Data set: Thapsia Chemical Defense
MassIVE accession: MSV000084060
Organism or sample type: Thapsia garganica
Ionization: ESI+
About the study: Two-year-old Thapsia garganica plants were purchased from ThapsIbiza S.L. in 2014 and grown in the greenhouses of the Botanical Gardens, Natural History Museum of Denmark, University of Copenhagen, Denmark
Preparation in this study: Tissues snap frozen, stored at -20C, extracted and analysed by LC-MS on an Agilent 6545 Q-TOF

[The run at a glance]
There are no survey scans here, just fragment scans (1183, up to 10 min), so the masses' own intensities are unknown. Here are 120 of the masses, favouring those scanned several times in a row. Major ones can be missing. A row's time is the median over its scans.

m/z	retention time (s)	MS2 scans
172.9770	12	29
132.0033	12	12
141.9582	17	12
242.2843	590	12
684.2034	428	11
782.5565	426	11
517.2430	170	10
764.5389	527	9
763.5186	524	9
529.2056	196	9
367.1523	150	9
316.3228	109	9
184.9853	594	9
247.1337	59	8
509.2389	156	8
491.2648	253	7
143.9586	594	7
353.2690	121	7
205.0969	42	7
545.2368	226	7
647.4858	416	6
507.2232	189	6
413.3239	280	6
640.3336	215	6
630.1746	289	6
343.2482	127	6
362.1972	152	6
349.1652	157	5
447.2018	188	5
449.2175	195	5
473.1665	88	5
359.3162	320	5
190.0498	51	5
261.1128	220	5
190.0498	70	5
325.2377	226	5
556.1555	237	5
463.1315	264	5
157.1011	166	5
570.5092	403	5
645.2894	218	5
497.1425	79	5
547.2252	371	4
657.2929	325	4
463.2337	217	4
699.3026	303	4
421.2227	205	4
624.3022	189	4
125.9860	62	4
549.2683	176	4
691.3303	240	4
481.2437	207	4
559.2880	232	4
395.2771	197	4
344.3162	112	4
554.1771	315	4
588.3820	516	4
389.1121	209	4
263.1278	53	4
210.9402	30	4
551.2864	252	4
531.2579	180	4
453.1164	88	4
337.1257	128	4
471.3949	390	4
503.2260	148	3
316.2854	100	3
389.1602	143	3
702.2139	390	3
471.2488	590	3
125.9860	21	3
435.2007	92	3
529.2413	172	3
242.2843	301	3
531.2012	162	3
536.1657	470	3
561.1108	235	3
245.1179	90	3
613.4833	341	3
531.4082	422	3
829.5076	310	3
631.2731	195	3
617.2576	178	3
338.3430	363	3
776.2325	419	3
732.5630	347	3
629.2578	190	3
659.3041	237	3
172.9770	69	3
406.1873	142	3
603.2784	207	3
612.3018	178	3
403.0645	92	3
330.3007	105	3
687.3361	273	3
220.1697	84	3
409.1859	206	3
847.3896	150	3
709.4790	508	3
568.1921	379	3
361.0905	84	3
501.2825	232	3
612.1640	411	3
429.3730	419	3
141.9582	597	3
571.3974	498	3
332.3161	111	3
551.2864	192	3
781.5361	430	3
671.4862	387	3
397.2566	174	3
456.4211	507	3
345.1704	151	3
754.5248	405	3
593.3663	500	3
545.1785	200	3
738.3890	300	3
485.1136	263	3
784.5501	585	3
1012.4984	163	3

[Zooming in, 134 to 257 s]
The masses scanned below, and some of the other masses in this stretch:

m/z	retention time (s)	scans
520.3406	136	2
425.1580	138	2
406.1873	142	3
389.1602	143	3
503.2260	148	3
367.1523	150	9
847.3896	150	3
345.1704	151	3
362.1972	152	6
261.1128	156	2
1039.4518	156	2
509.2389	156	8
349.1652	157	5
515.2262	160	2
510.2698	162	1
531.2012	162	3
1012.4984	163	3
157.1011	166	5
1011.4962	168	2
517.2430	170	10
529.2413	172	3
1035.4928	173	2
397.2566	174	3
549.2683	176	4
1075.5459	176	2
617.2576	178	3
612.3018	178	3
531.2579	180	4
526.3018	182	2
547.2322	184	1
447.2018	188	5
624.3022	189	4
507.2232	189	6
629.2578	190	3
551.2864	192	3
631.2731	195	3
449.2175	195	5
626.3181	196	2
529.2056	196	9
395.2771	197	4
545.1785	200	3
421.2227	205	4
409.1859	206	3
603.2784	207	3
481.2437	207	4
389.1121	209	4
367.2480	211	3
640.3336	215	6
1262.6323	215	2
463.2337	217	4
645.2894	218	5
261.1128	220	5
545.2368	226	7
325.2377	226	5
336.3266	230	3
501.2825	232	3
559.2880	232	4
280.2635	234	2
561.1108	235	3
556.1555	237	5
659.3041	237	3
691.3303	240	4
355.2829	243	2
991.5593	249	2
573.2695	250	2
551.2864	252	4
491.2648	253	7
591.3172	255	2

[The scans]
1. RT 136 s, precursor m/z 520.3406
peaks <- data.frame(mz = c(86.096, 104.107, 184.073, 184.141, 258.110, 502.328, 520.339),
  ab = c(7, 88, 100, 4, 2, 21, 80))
Level 3: LPC 18:2 | C26H50NO7P | [M+H]+. The chain is known only by its carbons and double bonds.
Peak assignments:
  520.339: precursor
  502.328: C26H49NO6P+ loss of H2O
  184.073: C5H15NO4P+
  104.107: C5H14NO+
  86.096: C5H12N+

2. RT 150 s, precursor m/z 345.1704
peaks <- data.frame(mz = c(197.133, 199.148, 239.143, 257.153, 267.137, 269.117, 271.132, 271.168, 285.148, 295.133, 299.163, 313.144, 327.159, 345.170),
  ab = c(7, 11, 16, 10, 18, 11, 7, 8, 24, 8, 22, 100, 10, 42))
Ion formula probably C20H25O5+. Confidence 0.80.
Peak assignments:
  345.170: precursor
  327.159: C20H23O4+ loss of H2O
  313.144: C19H21O4+ loss of CH4O
  299.163: C19H23O3+ loss of CH2O2
  295.133: C19H19O3+
  285.148: C18H21O3+ loss of C2H4O2
  271.168: C18H23O2+ loss of C2H2O3
  271.132: C17H19O3+ loss of C3H6O2
  269.117: C17H17O3+ loss of C3H8O2
  267.137: C18H19O2+ loss of C2H6O3
  257.153: C17H21O2+ loss of C3H4O3
  239.143: C17H19O+
  199.148: C15H19+
  197.133: C15H17+

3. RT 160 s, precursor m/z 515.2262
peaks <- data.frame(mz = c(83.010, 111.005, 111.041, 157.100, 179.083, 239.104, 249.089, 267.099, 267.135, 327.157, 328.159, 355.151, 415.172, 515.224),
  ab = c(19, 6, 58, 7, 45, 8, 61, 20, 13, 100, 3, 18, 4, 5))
Likely formula C26H36O9 ([M+Na]+, ion C26H36NaO9+). This ion alone may not settle the call. Confidence 0.90.
Peak assignments:
  515.224: precursor
  355.151: C19H24NaO5+
  267.135: C16H20NaO2+
  267.099: C15H16NaO3+
  249.089: C15H14NaO2+
  239.104: C14H16NaO2+
  157.100: C12H13+
  111.041: C4H8NaO2+
  111.005: C3H4NaO3+
  83.010: C2H4NaO2+

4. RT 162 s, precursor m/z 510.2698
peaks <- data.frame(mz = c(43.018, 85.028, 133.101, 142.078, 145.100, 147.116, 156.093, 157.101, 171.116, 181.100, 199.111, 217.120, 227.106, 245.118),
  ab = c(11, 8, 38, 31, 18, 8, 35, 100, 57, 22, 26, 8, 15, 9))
Appears at about the same time as scan 3, and together they fit one molecule, C26H36O9, as [M+Na]+ there and [M+NH4]+ here. That would make the ion C26H40NO9+.
Peak assignments:
  245.118: C15H17O3+
  227.106: C15H15O2+
  199.111: C14H15O+
  181.100: C14H13+
  171.116: C13H15+
  157.101: C12H13+
  156.093: C12H12+•
  145.100: C11H13+
  142.078: C11H10+•
  133.101: C10H13+
  85.028: C4H5O2+
  43.018: C2H3O+

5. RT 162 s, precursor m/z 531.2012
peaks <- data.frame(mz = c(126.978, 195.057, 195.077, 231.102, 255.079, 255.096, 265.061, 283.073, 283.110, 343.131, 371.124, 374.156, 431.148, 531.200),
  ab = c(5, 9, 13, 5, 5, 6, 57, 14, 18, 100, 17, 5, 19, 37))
Elutes with scan 3, and together they fit one molecule, C26H36O9, as [M+Na]+ there and [M+K]+ here. That would make the ion C26H36KO9+.
Peak assignments:
  531.200: precursor
  431.148: C21H28KO7+
  371.124: C19H24KO5+
  265.061: C15H14KO2+
  231.102: C14H15O3+
  195.077: C9H16KO2+
  195.057: C12H12K+

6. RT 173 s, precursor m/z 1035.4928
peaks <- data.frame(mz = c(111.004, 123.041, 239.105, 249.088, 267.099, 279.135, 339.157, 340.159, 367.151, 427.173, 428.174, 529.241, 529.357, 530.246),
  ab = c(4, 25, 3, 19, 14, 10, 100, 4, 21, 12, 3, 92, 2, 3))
Composition C54H76NaO18+; not identified further. Confidence 0.93.
Peak assignments:
  367.151: C20H24NaO5+
  279.135: C17H20NaO2+
  267.099: C15H16NaO3+
  249.088: C15H14NaO2+
  123.041: C5H8NaO2+

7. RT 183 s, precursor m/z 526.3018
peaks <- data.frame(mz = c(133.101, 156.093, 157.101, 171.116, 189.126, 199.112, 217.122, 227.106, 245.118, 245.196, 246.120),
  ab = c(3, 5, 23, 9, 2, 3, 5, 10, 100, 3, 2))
Likely formula C27H40O9 ([M+NH4]+, ion C27H44NO9+). Confidence 0.95. Likely class: Prenol lipids.
Structure candidates for C27H40O9 [M+NH4]+, most likely first:
  CCC(C)C(=O)OC1C=C(C)C2C3OC(=O)C(C)(O)C3C(OC(=O)C(C)CC)CC(C)(OC(C)=O)C12 (in silico), p=10%
  none of these, p=90%
Peak assignments:
  245.118: C15H17O3+
  227.106: C15H15O2+
  217.122: C14H17O2+
  171.116: C13H15+
  157.101: C12H13+

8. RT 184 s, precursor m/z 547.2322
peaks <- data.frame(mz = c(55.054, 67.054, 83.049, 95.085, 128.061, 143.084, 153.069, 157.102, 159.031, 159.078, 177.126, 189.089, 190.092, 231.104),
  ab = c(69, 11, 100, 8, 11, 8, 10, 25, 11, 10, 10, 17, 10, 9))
Appears at about the same time as scan 7, and together they fit one molecule, C27H40O9, as [M+NH4]+ there and [M+K]+ here. The ion is then C27H40KO9+.
Peak assignments:
  177.126: C12H17O+
  153.069: C12H9+
  128.061: C10H8+•
  95.085: C7H11+
  83.049: C5H7O+
  67.054: C5H7+
  55.054: C4H7+

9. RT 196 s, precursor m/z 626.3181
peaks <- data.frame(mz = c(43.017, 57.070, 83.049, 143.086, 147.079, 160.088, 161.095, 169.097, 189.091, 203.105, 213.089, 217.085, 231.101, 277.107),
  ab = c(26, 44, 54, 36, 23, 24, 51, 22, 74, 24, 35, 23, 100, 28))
Likely formula C31H44O12 ([M+NH4]+, ion C31H48NO12+). Confidence 0.93. Likely class: Carboxylic acids and derivatives.
Structure candidates for C31H44O12 [M+NH4]+, most likely first:
  CC=C(C)C(=O)OC1C(C)=C2C(C1OC(=O)CC(C)C)C(C)(OC(C)=O)CC(OC(=O)CCC)C1(O)C2OC(=O)C1(C)O, p=17%
  CC=C(C)C(=O)OC1C(C)=C2C(C1OC(=O)CCCC)C(C)(OC(C)=O)CC(OC(=O)CCC)C1(O)C2OC(=O)C1(C)O, p=6%
  none of these, p=77%
Peak assignments:
  277.107: C15H17O5+
  231.101: C14H15O3+
  217.085: C13H13O3+
  189.091: C12H13O2+
  161.095: C11H13O+
  160.088: C11H12O+•
  147.079: C10H11O+
  143.086: C11H11+
  83.049: C5H7O+
  57.070: C4H9+

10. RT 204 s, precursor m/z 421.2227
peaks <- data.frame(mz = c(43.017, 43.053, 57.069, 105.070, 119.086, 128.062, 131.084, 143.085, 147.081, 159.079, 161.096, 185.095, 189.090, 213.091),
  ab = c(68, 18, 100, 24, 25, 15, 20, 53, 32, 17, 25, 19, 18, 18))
Composition C23H33O7+; not identified further. Possibly formed in the source. Confidence 0.94.
Peak assignments:
  213.091: C14H13O2+
  189.090: C12H13O2+
  185.095: C13H13O+
  161.096: C11H13O+
  159.079: C11H11O+
  147.081: C10H11O+
  143.085: C11H11+
  131.084: C10H11+
  128.062: C10H8+•
  119.086: C9H11+
  105.070: C8H9+
  57.069: C4H9+
  43.053: C3H7+
  43.017: C2H3O+

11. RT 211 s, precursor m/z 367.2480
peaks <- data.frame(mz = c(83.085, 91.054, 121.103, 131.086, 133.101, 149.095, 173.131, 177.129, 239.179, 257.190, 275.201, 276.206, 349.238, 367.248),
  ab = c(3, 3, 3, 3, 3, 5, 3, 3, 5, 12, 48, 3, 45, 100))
Likely formula C21H34O5 ([M+H]+, ion C21H35O5+). Confidence 0.92.
Structure candidates for C21H34O5 [M+H]+, most likely first:
  CCC=CCC1C(=O)C=CC1CCCCCCCC(=O)OCC(O)CO, p=46%
  none of these, p=54%
Peak assignments:
  367.248: precursor
  349.238: C21H33O4+ loss of H2O
  275.201: C18H27O2+ loss of C3H8O3
  257.190: C18H25O+
  239.179: C18H23+
  149.095: C10H13O+
  133.101: C10H13+
  131.086: C10H11+
  91.054: C7H7+
  83.085: C6H11+

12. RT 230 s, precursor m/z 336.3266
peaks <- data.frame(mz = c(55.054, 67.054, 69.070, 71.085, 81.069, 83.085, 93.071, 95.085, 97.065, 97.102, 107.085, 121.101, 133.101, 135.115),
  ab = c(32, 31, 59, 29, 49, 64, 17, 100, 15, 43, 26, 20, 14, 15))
Composition C22H42NO+; not identified further. Confidence 0.97.
Peak assignments:
  133.101: C10H13+
  121.101: C9H13+
  107.085: C8H11+
  97.102: C7H13+
  97.065: C6H9O+
  95.085: C7H11+
  93.071: C7H9+
  83.085: C6H11+
  81.069: C6H9+
  71.085: C5H11+
  69.070: C5H9+
  67.054: C5H7+
  55.054: C4H7+

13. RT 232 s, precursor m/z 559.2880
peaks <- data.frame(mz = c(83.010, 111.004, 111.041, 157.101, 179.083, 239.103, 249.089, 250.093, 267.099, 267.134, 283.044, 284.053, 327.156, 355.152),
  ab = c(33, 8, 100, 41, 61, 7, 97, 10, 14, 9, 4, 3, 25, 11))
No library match. Tentative formulas, best first: C29H44NaO9+, score 0.14. Small ions: 157.101 C12H13+.

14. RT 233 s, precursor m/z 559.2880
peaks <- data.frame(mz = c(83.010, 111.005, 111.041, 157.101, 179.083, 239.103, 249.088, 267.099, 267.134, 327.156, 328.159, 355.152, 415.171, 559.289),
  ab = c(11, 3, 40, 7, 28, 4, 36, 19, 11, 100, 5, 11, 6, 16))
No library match. Tentative formulas, best first: C29H44NaO9+, score 0.19. Small ions: 157.101 C12H13+.

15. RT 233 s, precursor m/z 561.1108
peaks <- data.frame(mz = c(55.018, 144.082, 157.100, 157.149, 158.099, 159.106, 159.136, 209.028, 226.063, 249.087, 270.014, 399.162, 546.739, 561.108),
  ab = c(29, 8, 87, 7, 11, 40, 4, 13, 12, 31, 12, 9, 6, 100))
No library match. No confident formula. Small ions: 157.100 C12H13+, 55.018 C3H3O+.

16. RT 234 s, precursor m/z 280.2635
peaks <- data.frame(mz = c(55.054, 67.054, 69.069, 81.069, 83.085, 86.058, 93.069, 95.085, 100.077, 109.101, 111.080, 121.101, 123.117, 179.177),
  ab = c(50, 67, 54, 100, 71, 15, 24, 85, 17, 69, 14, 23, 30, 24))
Composition C18H34NO+; not identified further. Confidence 1.00. Likely class: Fatty Acyls.
Peak assignments:
  123.117: C9H15+
  121.101: C9H13+
  111.080: C7H11O+
  109.101: C8H13+
  95.085: C7H11+
  93.069: C7H9+
  83.085: C6H11+
  81.069: C6H9+
  69.069: C5H9+
  67.054: C5H7+
  55.054: C4H7+

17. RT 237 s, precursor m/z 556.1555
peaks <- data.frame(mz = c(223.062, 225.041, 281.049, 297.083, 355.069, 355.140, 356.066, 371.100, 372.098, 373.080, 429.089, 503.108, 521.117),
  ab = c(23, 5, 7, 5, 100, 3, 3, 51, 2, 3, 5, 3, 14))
Likely siloxane background ion. Confidence 0.95.

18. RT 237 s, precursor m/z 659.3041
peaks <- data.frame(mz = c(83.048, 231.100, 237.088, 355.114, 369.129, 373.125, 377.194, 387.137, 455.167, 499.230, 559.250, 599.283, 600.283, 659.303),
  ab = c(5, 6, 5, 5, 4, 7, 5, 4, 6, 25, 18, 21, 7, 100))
Ion formula probably C33H48NaO12+. Confidence 0.65.
Peak assignments:
  659.303: precursor
  455.167: C23H28NaO8+
  373.125: C18H22NaO7+
  369.129: C19H22NaO6+
  355.114: C18H20NaO6+
  237.088: C14H14NaO2+

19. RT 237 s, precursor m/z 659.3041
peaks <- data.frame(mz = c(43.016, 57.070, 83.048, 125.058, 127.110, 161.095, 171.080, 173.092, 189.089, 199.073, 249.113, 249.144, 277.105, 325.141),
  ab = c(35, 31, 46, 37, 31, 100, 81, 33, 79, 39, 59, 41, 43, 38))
Likely formula C33H48O12 ([M+Na]+, ion C33H48NaO12+). This scan alone may not settle the call. Confidence 0.80.
Structure candidates for C33H48O12 [M+Na]+, most likely first:
  CC=C(C)C(=O)OC1C(C)=C2C(C1OC(=O)CCCCCC)C(C)(OC(C)=O)CC(OC(=O)CCC)C1(O)C2OC(=O)C1(C)O (in silico), p=8%
  CC=C(C)C(=O)OC1C(C)=C2C(C1OC(=O)CCCCCCC)C(C)(OC(C)=O)CC(OC(=O)CC)C1(O)C2OC(=O)C1(C)O, p=6%
  CC=C(C)C(=O)OC1C(C)=C2C(C1OC(=O)CCCCC)C(C)(OC(C)=O)CC(OC(=O)CCC)C1(O)C2OC2OCOC21C, p=4%
  none of these, p=82%
Peak assignments:
  277.105: C13H18NaO5+
  249.113: C14H17O4+
  199.073: C11H12NaO2+
  189.089: C10H14NaO2+
  173.092: C10H14NaO+
  171.080: C12H11O+
  161.095: C11H13O+
  125.058: C5H10NaO2+
  83.048: C5H7O+
  57.070: C4H9+

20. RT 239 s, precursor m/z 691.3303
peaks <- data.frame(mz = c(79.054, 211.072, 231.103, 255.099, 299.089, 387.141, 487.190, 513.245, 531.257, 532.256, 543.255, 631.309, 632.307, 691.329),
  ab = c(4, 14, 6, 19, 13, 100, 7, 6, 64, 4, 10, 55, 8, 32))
Tentatively CC=C(C)C(=O)OC1C(C)=C2C(C1OC(=O)CCCCCCC)C(C)(OC(C)=O)CC(OC(=O)CCC)C(O)(C(C)(O)C(=O)O)C2O (C34H52O13, [M+Na]+). Confidence 0.64.
Structure candidates for C34H52O13 [M+Na]+, most likely first:
  CC=C(C)C(=O)OC1C(C)=C2C(C1OC(=O)CCCCCCC)C(C)(OC(C)=O)CC(OC(=O)CCC)C(O)(C(C)(O)C(=O)O)C2O, p=64%
  none of these, p=36%
Peak assignments:
  691.329: precursor
  631.309: C32H48NaO11+ loss of C2H4O2
  543.255: C28H40NaO9+
  513.245: C27H38NaO8+
  487.190: C24H32NaO9+
  255.099: C14H16NaO3+
  211.072: C12H12NaO2+
  79.054: C6H7+

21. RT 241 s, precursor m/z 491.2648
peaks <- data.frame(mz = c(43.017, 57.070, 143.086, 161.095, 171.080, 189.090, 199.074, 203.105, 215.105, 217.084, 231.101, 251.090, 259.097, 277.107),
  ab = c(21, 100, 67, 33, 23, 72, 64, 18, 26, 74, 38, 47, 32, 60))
Likely formula C27H38O8 ([M+H]+, ion C27H39O8+). This scan alone may not settle the call. Confidence 0.75.
Peak assignments:
  277.107: C15H17O5+
  259.097: C15H15O4+
  251.090: C13H15O5+
  231.101: C14H15O3+
  217.084: C13H13O3+
  215.105: C14H15O2+
  203.105: C13H15O2+
  199.074: C13H11O2+
  189.090: C12H13O2+
  171.080: C12H11O+
  161.095: C11H13O+
  143.086: C11H11+
  57.070: C4H9+
  43.017: C2H3O+

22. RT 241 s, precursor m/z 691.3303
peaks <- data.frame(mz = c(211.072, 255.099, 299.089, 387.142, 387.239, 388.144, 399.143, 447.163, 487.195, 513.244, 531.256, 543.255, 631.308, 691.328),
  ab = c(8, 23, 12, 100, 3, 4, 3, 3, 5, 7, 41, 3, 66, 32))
Tentatively CC=C(C)C(=O)OC1C(C)=C2C(C1OC(=O)CCCCCCC)C(C)(OC(C)=O)CC(OC(=O)CCC)C(O)(C(C)(O)C(=O)O)C2O (C34H52O13, [M+Na]+). Confidence 0.65.
Structure candidates for C34H52O13 [M+Na]+, most likely first:
  CC=C(C)C(=O)OC1C(C)=C2C(C1OC(=O)CCCCCCC)C(C)(OC(C)=O)CC(OC(=O)CCC)C(O)(C(C)(O)C(=O)O)C2O, p=65%
  none of these, p=35%
Peak assignments:
  691.328: precursor
  631.308: C32H48NaO11+ loss of C2H4O2
  513.244: C27H38NaO8+
  487.195: C24H32NaO9+
  299.089: C15H16NaO5+
  255.099: C14H16NaO3+
  211.072: C12H12NaO2+

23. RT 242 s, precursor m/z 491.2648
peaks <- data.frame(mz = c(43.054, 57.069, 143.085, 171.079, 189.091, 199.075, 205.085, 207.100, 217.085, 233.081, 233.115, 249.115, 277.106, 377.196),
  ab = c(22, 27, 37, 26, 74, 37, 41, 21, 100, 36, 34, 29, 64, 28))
Ion formula probably C27H39O8+. Confidence 0.61.
Peak assignments:
  377.196: C21H29O6+
  277.106: C15H17O5+
  233.081: C13H13O4+
  217.085: C13H13O3+
  207.100: C12H15O3+
  205.085: C12H13O3+
  199.075: C13H11O2+
  189.091: C12H13O2+
  171.079: C12H11O+
  143.085: C11H11+
  57.069: C4H9+
  43.054: C3H7+

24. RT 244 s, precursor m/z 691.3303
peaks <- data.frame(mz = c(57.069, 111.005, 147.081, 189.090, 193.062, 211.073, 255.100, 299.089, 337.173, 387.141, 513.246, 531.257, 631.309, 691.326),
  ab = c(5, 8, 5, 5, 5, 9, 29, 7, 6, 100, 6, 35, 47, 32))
Tentatively CC=C(C)C(=O)OC1C(C)=C2C(C1OC(=O)CCCCCCC)C(C)(OC(C)=O)CC(OC(=O)CCC)C(O)(C(C)(O)C(=O)O)C2O (C34H52O13, [M+Na]+). Confidence 0.63.
Structure candidates for C34H52O13 [M+Na]+, most likely first:
  CC=C(C)C(=O)OC1C(C)=C2C(C1OC(=O)CCCCCCC)C(C)(OC(C)=O)CC(OC(=O)CCC)C(O)(C(C)(O)C(=O)O)C2O, p=63%
  none of these, p=37%
Peak assignments:
  691.326: precursor
  631.309: C32H48NaO11+ loss of C2H4O2
  513.246: C27H38NaO8+
  387.141: C19H24NaO7+
  299.089: C15H16NaO5+
  211.073: C12H12NaO2+
  193.062: C12H10NaO+
  189.090: C12H13O2+
  111.005: C3H4NaO3+
  57.069: C4H9+

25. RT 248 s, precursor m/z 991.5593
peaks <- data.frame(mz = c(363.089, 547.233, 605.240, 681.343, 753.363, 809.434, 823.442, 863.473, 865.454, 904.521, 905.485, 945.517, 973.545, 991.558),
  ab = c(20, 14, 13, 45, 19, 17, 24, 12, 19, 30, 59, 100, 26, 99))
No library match. No confident formula. Precursor loses H2O to 973.545, C2H6O to 945.517.

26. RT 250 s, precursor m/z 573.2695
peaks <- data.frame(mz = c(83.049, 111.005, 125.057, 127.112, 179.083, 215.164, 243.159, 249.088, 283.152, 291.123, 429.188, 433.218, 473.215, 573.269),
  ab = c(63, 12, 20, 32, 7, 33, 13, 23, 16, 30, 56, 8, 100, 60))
Likely Neohelmanthicin B, CC=C(C)C(=O)OC(c1cc(OC)c2c(c1)OCO2)C(C)OC(=O)C(C)(O)C(C)OC(=O)CCCCCCC (C29H42O10, [M+Na]+). Confidence 0.73. Likely class: Benzodioxoles.
Structure candidates for C29H42O10 [M+Na]+, most likely first:
  Neohelmanthicin B, CC=C(C)C(=O)OC(c1cc(OC)c2c(c1)OCO2)C(C)OC(=O)C(C)(O)C(C)OC(=O)CCCCCCC, p=73%
  none of these, p=27%
Peak assignments:
  573.269: precursor
  433.218: C22H34NaO7+
  291.123: C16H19O5+
  249.088: C15H14NaO2+
  243.159: C13H23O4+
  215.164: C12H23O3+
  127.112: C8H15O+
  125.057: C5H10NaO2+
  111.005: C3H4NaO3+
  83.049: C5H7O+

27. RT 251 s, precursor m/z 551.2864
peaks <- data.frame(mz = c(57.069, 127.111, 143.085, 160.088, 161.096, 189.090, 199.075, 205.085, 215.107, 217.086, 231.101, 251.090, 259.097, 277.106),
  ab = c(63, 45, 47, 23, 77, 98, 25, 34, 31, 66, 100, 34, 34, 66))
Elutes with scan 26, and together they fit one molecule, C29H42O10, as [M+Na]+ there and [M+H]+ here. The ion is then C29H43O10+.
Structure candidates for C29H44O11 [M+H-H2O]+, most likely first:
  CCCCCCCC(=O)OC1C(O)C(C)=C2C1C(C)(OC(C)=O)CC(OC(=O)CCC)C1(O)C2OC(=O)C1(C)O, p=11%
  none of these, p=89%
Peak assignments:
  277.106: C15H17O5+
  259.097: C15H15O4+
  251.090: C13H15O5+
  231.101: C14H15O3+
  217.086: C13H13O3+
  215.107: C14H15O2+
  205.085: C12H13O3+
  199.075: C13H11O2+
  189.090: C12H13O2+
  161.096: C11H13O+
  160.088: C11H12O+•
  143.085: C11H11+
  127.111: C8H15O+
  57.069: C4H9+

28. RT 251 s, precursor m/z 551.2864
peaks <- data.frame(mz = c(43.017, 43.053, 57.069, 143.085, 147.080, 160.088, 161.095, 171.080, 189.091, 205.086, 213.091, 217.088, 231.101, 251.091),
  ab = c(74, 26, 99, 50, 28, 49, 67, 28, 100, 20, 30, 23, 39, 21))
Appears at about the same time as scan 26, and together they fit one molecule, C29H42O10, as [M+Na]+ there and [M+H]+ here. The ion is then C29H43O10+.
Peak assignments:
  251.091: C13H15O5+
  231.101: C14H15O3+
  213.091: C14H13O2+
  205.086: C12H13O3+
  189.091: C12H13O2+
  171.080: C12H11O+
  161.095: C11H13O+
  160.088: C11H12O+•
  147.080: C10H11O+
  143.085: C11H11+
  57.069: C4H9+
  43.053: C3H7+
  43.017: C2H3O+

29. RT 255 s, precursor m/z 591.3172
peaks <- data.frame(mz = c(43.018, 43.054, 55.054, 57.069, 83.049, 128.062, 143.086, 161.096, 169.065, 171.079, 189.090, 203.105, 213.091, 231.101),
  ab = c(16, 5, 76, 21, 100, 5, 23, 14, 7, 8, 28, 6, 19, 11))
Composition C32H47O10+; not identified further. Confidence 0.97.
Peak assignments:
  231.101: C14H15O3+
  213.091: C14H13O2+
  203.105: C13H15O2+
  189.090: C12H13O2+
  171.079: C12H11O+
  169.065: C12H9O+
  161.096: C11H13O+
  143.086: C11H11+
  83.049: C5H7O+
  57.069: C4H9+
  55.054: C4H7+
  43.054: C3H7+
  43.018: C2H3O+

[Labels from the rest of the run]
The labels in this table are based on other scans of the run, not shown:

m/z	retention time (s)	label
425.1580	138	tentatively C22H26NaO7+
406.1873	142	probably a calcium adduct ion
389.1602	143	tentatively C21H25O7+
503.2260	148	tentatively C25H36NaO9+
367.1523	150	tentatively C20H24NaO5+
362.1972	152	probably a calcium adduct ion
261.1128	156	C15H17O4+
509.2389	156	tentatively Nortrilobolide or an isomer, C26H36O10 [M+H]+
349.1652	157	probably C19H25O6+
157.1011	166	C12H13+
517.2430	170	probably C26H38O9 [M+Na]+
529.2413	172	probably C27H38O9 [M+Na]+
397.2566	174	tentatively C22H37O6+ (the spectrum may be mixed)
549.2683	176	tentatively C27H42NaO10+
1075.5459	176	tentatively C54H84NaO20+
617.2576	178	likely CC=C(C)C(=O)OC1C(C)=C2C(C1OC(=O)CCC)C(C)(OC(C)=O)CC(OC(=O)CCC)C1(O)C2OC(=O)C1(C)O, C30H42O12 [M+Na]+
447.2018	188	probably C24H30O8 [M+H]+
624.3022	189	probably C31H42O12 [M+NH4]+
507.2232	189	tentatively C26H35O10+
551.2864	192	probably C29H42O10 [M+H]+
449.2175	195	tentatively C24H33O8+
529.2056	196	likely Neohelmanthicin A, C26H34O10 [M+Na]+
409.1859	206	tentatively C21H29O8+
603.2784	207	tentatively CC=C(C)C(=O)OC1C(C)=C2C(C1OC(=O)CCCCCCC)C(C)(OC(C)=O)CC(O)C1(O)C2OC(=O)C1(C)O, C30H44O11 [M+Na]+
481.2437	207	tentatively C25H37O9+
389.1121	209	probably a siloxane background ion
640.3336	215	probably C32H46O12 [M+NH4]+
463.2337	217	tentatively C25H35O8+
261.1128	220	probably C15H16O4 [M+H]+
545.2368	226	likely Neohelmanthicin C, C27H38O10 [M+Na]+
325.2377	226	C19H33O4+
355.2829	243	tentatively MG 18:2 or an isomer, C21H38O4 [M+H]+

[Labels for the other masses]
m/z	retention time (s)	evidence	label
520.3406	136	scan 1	LPC 18:2, C26H50NO7P [M+H]+
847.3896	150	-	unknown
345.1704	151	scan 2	tentatively C20H25O5+
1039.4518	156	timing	probably [2M+Na]+ of the molecule that gives 509.2389 (tentatively Nortrilobolide or an isomer)
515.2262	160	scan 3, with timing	probably [M+Na]+ of the molecule that gives 510.2698 (C26H36O9)
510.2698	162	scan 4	probably C26H36O9 [M+NH4]+
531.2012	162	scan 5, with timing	probably [M+K]+ of the molecule that gives 510.2698 (C26H36O9)
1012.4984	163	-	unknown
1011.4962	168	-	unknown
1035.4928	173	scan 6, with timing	probably [2M+Na]+ of the molecule that gives 529.2413 (C27H38O9)
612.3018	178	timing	probably [M+NH4]+ of the molecule that gives 617.2576 (C30H42O12)
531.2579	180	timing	probably [M+Na]+ of the molecule that gives 526.3018 (C27H40O9)
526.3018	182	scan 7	probably C27H40O9 [M+NH4]+
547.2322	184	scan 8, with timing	probably [M+K]+ of the molecule that gives 526.3018 (C27H40O9)
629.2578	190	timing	probably [M+Na]+ of the molecule that gives 624.3022 (C31H42O12)
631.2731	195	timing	probably [M+Na]+ of the molecule that gives 626.3181 (C31H44O12)
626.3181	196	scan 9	probably C31H44O12 [M+NH4]+
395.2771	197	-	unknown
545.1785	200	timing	probably [M+K]+ of the molecule that gives 529.2056 (likely Neohelmanthicin A)
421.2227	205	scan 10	C23H33O7+
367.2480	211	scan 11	probably C21H34O5 [M+H]+
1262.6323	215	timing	probably [2M+NH4]+ of the molecule that gives 640.3336 (C32H46O12)
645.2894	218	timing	probably [M+Na]+ of the molecule that gives 640.3336 (C32H46O12)
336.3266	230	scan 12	C22H42NO+
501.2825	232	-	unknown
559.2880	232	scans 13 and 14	unknown
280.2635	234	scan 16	C18H34NO+
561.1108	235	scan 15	unknown
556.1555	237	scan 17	probably a siloxane background ion
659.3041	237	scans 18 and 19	probably C33H48O12 [M+Na]+
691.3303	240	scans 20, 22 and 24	tentatively CC=C(C)C(=O)OC1C(C)=C2C(C1OC(=O)CCCCCCC)C(C)(OC(C)=O)CC(OC(=O)CCC)C(O)(C(C)(O)C(=O)O)C2O, C34H52O13 [M+Na]+
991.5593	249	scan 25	unknown
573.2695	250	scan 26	likely Neohelmanthicin B, C29H42O10 [M+Na]+
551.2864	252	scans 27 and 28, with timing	probably [M+H]+ of the molecule that gives 573.2695 (likely Neohelmanthicin B)
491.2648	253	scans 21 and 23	probably C27H38O8 [M+H]+
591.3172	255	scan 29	C32H47O10+

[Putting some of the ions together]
- At 156 s, 2 masses probably come from one molecule, tentatively Nortrilobolide or an isomer (C26H36O10): 509.2389 [M+H]+ and 1039.4518 [2M+Na]+.
- At 162 s, 3 masses probably come from one molecule, C26H36O9: 510.2698 [M+NH4]+, 515.2262 [M+Na]+ and 531.2012 [M+K]+.
- At 172 s, 2 masses probably come from one molecule, C27H38O9: 529.2413 [M+Na]+ and 1035.4928 [2M+Na]+.
- At 178 s, 2 masses probably come from one molecule, likely CC=C(C)C(=O)OC1C(C)=C2C(C1OC(=O)CCC)C(C)(OC(C)=O)CC(OC(=O)CCC)C1(O)C2OC(=O)C1(C)O (C30H42O12): 617.2576 [M+Na]+ and 612.3018 [M+NH4]+.
- At 182 s, 3 masses probably come from one molecule, C27H40O9: 526.3018 [M+NH4]+, 531.2579 [M+Na]+ and 547.2322 [M+K]+.
- At 189 s, 2 masses probably come from one molecule, C31H42O12: 624.3022 [M+NH4]+ and 629.2578 [M+Na]+.
- At 196 s, 2 masses probably come from one molecule, C31H44O12: 626.3181 [M+NH4]+ and 631.2731 [M+Na]+.
- At 196 s, 2 masses probably come from one molecule, likely Neohelmanthicin A (C26H34O10): 529.2056 [M+Na]+ and 545.1785 [M+K]+.
- At 215 s, 3 masses probably come from one molecule, C32H46O12: 640.3336 [M+NH4]+, 645.2894 [M+Na]+ and 1262.6323 [2M+NH4]+.
- At 250 s, 2 masses probably come from one molecule, likely Neohelmanthicin B (C29H42O10): 573.2695 [M+Na]+ and 551.2864 [M+H]+.